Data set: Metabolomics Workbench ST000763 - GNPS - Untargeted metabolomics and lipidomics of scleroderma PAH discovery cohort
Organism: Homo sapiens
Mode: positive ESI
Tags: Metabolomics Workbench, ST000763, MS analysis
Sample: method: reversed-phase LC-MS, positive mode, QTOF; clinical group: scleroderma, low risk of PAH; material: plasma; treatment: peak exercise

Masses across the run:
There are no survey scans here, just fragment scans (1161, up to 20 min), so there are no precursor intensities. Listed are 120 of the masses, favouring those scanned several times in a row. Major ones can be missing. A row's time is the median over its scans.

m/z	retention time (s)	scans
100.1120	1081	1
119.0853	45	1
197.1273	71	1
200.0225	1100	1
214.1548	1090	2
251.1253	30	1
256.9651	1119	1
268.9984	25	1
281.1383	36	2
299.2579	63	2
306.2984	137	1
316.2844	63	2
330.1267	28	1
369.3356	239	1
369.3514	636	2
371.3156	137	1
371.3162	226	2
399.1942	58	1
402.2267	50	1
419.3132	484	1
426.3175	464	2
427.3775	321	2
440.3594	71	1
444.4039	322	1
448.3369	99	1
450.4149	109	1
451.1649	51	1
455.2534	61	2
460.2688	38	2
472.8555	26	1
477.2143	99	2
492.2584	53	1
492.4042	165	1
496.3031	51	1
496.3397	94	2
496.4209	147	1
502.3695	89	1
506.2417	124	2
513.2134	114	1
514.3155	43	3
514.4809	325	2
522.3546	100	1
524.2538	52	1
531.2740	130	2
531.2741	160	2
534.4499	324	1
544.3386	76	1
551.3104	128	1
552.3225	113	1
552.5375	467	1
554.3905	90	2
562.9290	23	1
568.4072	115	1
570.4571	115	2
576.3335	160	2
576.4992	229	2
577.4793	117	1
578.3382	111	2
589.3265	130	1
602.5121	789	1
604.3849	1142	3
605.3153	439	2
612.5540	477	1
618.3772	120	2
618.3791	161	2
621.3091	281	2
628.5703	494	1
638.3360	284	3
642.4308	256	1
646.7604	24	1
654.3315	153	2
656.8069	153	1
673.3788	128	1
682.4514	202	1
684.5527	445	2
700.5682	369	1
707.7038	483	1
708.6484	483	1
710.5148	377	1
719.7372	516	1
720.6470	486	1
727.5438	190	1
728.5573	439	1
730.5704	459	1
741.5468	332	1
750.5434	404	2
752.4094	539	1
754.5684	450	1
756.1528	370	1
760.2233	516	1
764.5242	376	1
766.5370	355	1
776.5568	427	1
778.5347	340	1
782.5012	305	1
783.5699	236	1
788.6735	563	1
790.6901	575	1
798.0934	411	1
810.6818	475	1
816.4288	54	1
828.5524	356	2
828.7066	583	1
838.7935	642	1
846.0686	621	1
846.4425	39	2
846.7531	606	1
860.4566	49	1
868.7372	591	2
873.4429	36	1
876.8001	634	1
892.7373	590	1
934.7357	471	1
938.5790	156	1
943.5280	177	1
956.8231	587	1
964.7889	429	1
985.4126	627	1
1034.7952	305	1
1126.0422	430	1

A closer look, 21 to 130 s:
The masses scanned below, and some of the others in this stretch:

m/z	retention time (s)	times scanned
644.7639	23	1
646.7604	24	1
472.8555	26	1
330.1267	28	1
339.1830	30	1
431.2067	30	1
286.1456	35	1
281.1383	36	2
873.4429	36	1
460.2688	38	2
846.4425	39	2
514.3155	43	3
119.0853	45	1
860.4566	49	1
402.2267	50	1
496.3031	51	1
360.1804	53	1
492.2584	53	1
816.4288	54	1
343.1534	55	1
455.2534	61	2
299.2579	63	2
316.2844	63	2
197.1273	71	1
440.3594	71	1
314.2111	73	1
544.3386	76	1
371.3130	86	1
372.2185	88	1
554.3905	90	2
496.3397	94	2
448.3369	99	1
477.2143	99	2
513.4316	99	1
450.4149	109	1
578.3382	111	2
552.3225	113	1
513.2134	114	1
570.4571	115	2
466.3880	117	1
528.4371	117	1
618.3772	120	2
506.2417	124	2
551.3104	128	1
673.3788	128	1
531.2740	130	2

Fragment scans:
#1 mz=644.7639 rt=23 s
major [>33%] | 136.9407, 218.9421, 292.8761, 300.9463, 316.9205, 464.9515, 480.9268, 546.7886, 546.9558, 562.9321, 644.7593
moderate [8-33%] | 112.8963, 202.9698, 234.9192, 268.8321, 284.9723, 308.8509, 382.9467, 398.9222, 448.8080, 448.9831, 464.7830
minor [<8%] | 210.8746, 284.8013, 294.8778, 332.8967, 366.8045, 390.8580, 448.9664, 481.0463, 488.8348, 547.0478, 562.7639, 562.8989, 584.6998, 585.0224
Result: Reads as inorganic or metal-containing ion.

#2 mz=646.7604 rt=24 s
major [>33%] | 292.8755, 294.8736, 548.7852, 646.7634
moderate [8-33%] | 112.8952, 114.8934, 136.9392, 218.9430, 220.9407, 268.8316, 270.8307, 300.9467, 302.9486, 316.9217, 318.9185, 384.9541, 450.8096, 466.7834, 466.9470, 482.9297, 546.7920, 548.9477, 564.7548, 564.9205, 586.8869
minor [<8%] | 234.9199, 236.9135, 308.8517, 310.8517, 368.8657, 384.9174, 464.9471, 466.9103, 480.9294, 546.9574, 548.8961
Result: Reads as inorganic or metal-containing ion.

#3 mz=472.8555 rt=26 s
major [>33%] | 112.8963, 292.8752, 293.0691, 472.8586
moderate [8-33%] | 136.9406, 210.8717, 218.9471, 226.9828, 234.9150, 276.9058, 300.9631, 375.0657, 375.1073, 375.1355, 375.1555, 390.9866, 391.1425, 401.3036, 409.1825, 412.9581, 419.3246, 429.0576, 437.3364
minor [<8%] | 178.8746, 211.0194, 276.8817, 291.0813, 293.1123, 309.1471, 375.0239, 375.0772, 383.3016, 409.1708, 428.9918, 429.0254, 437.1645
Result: Reads as inorganic or metal-containing ion. This scan alone may not settle the call.

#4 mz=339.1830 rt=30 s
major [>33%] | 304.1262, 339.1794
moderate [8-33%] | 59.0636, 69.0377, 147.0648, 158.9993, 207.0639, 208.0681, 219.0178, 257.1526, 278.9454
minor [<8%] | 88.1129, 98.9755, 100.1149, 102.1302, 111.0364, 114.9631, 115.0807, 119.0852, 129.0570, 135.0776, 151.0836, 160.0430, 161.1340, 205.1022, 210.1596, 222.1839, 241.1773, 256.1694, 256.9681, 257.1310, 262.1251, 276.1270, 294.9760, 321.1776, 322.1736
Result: Fragments with one fitting formula: 119.0852 C9H11+, 88.1129 C5H14N+. No formula scored well. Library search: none.

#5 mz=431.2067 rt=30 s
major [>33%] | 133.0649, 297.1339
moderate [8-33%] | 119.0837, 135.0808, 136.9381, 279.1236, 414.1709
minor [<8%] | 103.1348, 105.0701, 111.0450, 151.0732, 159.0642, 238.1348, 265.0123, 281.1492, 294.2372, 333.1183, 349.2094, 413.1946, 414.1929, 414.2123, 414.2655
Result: C24H31O7+; most likely C24H30O7 as [M+H]+. No structure assigned.
Annotated peaks:
  413.1946: C24H29O6+
  297.1339: C15H21O6+
  279.1236: C15H19O5+
  135.0808: C9H11O+
  133.0649: C9H9O+
  111.0450: C6H7O2+
  105.0701: C8H9+

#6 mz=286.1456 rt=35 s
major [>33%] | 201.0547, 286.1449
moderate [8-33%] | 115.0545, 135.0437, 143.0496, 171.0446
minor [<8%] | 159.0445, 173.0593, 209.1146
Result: Ion formula C17H20NO3+; adduct and structure open. Likely class: Benzodioxoles.
Annotated peaks:
  286.1449: precursor
  201.0547: C12H9O3+
  173.0593: C11H9O2+
  171.0446: C11H7O2+
  143.0496: C10H7O+
  135.0437: C8H7O2+
  115.0545: C9H7+

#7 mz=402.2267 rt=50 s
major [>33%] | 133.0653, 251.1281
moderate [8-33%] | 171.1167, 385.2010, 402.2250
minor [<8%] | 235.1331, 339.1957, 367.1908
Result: Tentative composition C23H32NO5+.
Annotated peaks:
  402.2250: precursor
  385.2010: C23H29O5+
  367.1908: C23H27O4+
  339.1957: C22H27O3+
  251.1281: C14H19O4+
  235.1331: C14H19O3+
  171.1167: C13H15+
  133.0653: C9H9O+

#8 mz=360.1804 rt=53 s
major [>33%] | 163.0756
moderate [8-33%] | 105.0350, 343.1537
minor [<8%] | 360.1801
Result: [M+NH4]+ of C20H22O5; a weak lead is Di(propylene glycol) dibenzoate, CC(COCC(C)OC(=O)c1ccccc1)OC(=O)c1ccccc1 or something close to it.
Annotated peaks:
  360.1801: precursor
  343.1537: C20H23O5+
  163.0756: C10H11O2+
Structure candidates for C20H22O5 [M+NH4]+, most likely first:
  Di(propylene glycol) dibenzoate, CC(COCC(C)OC(=O)c1ccccc1)OC(=O)c1ccccc1 (0.40)
  3-(3-benzoyloxypropoxy)propyl benzoate, O=C(OCCCOCCCOC(=O)c1ccccc1)c1ccccc1 (0.08)
  2-(2-benzoyloxypropoxy)propyl benzoate, CC(COC(=O)c1ccccc1)OCC(C)OC(=O)c1ccccc1 (0.04)
  2-(1-benzoyloxypropan-2-yloxy)propyl benzoate, CC(COC(=O)c1ccccc1)OC(C)COC(=O)c1ccccc1 (0.03)
  not listed (0.45)

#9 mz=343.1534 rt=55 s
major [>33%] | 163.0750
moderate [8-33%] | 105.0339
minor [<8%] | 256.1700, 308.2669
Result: Comes out with scan 8, and together they fit one molecule, C20H22O5, as [M+NH4]+ there and [M+H]+ here. The ion is then C20H23O5+.
Annotated peaks:
  163.0750: C10H11O2+
  105.0339: C7H5O+

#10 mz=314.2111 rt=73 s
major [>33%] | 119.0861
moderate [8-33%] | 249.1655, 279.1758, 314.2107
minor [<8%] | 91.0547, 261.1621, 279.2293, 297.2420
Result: C20H28NO2+; most likely C20H24O2 as [M+NH4]+. No structure assigned.
Annotated peaks:
  314.2107: precursor
  279.1758: C20H23O+
  249.1655: C19H21+
  119.0861: C9H11+
  91.0547: C7H7+

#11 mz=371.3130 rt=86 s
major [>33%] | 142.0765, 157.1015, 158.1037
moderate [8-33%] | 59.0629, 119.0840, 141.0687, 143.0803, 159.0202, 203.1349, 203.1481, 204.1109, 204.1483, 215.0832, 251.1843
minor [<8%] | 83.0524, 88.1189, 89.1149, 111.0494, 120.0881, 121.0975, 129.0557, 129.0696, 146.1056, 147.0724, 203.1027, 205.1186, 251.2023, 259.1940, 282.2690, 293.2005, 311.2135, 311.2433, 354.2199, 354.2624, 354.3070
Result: Tentative composition C22H43O4+. The call may need more than this one scan.

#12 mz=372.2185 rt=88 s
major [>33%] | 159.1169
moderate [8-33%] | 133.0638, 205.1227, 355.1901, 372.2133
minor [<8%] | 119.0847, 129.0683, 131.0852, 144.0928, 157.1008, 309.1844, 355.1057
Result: C22H30NO4+; most likely C22H26O4 as [M+NH4]+. No structure assigned.
Annotated peaks:
  372.2133: precursor
  355.1901: C22H27O4+
  309.1844: C21H25O2+
  205.1227: C13H17O2+
  159.1169: C12H15+

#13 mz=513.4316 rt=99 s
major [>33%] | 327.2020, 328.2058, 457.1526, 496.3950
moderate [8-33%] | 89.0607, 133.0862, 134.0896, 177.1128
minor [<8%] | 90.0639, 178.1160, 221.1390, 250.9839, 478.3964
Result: Fragments with one fitting formula: 133.0862 C6H13O3+, 89.0607 C4H9O2+. Often a marker: 133.0862 (polyethylene glycol unit), 89.0607 (polyethylene glycol unit); isomers are possible. No formula scored well. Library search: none.

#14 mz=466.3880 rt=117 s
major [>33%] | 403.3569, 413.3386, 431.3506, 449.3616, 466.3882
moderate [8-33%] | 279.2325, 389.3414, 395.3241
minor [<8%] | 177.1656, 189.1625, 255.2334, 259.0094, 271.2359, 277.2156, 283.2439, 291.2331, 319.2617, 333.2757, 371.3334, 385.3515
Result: Ion formula C28H52NO4+; adduct and structure open.
Annotated peaks:
  466.3882: precursor
  449.3616: C28H49O4+
  431.3506: C28H47O3+
  403.3569: C27H47O2+
  389.3414: C26H45O2+
  319.2617: C21H35O2+
  279.2325: C18H31O2+

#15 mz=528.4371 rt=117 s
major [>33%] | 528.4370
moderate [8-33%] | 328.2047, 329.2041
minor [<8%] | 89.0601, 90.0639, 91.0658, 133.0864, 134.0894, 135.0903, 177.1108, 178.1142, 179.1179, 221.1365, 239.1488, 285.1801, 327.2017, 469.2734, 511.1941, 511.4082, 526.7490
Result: Fragments with one fitting formula: 133.0864 C6H13O3+, 89.0601 C4H9O2+. Often a marker: 133.0864 (polyethylene glycol unit), 89.0601 (polyethylene glycol unit); isomers are possible. No formula scored well. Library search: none.

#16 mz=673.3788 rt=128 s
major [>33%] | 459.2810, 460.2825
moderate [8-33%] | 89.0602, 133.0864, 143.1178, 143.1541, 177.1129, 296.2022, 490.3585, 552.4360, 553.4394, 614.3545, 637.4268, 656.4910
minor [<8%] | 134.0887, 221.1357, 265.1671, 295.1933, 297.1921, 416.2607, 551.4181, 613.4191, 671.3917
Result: Fragments with one fitting formula: 143.1541 C8H19N2+, 133.0864 C6H13O3+, 89.0602 C4H9O2+. Often a marker: 133.0864 (polyethylene glycol unit); isomers are possible. No formula scored well. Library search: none.

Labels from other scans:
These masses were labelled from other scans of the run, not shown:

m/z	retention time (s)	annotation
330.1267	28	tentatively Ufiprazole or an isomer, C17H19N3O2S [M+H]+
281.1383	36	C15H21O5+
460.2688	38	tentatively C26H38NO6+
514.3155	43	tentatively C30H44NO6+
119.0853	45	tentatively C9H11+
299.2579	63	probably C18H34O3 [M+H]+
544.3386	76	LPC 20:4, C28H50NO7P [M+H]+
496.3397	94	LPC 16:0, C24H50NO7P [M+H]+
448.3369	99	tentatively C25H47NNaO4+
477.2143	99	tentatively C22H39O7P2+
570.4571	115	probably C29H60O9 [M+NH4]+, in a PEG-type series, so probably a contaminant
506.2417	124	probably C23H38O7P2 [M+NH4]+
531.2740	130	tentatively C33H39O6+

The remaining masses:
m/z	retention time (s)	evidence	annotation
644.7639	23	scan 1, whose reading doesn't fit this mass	no label
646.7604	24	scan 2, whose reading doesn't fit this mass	no label
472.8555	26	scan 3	probably an inorganic or metal-containing ion
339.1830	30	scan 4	no label
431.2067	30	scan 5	probably C24H30O7 [M+H]+
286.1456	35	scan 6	C17H20NO3+
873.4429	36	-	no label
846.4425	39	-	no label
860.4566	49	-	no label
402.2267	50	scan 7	tentatively C23H32NO5+
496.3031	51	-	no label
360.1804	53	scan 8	tentatively Di(propylene glycol) dibenzoate or an isomer, C20H22O5 [M+NH4]+, usually a lab contaminant
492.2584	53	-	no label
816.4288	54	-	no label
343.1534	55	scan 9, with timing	probably [M+H]+ of the molecule that gives 360.1804 (tentatively Di(propylene glycol) dibenzoate or an isomer), usually a lab contaminant
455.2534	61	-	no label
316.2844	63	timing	probably [M+NH4]+ of the molecule that gives 299.2579 (C18H34O3)
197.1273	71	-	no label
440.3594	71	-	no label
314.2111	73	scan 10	probably C20H24O2 [M+NH4]+
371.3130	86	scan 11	tentatively C22H43O4+
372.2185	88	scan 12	probably C22H26O4 [M+NH4]+
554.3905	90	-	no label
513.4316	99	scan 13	no label
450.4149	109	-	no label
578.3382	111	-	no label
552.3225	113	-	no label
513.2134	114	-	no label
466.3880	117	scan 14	C28H52NO4+
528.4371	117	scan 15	no label
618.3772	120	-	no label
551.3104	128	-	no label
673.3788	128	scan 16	no label

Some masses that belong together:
- At 53 s, 2 masses probably come from one molecule, tentatively Di(propylene glycol) dibenzoate or an isomer (C20H22O5), usually a lab contaminant: 360.1804 [M+NH4]+ and 343.1534 [M+H]+.
- At 63 s, 2 masses probably come from one molecule, C18H34O3: 299.2579 [M+H]+ and 316.2844 [M+NH4]+.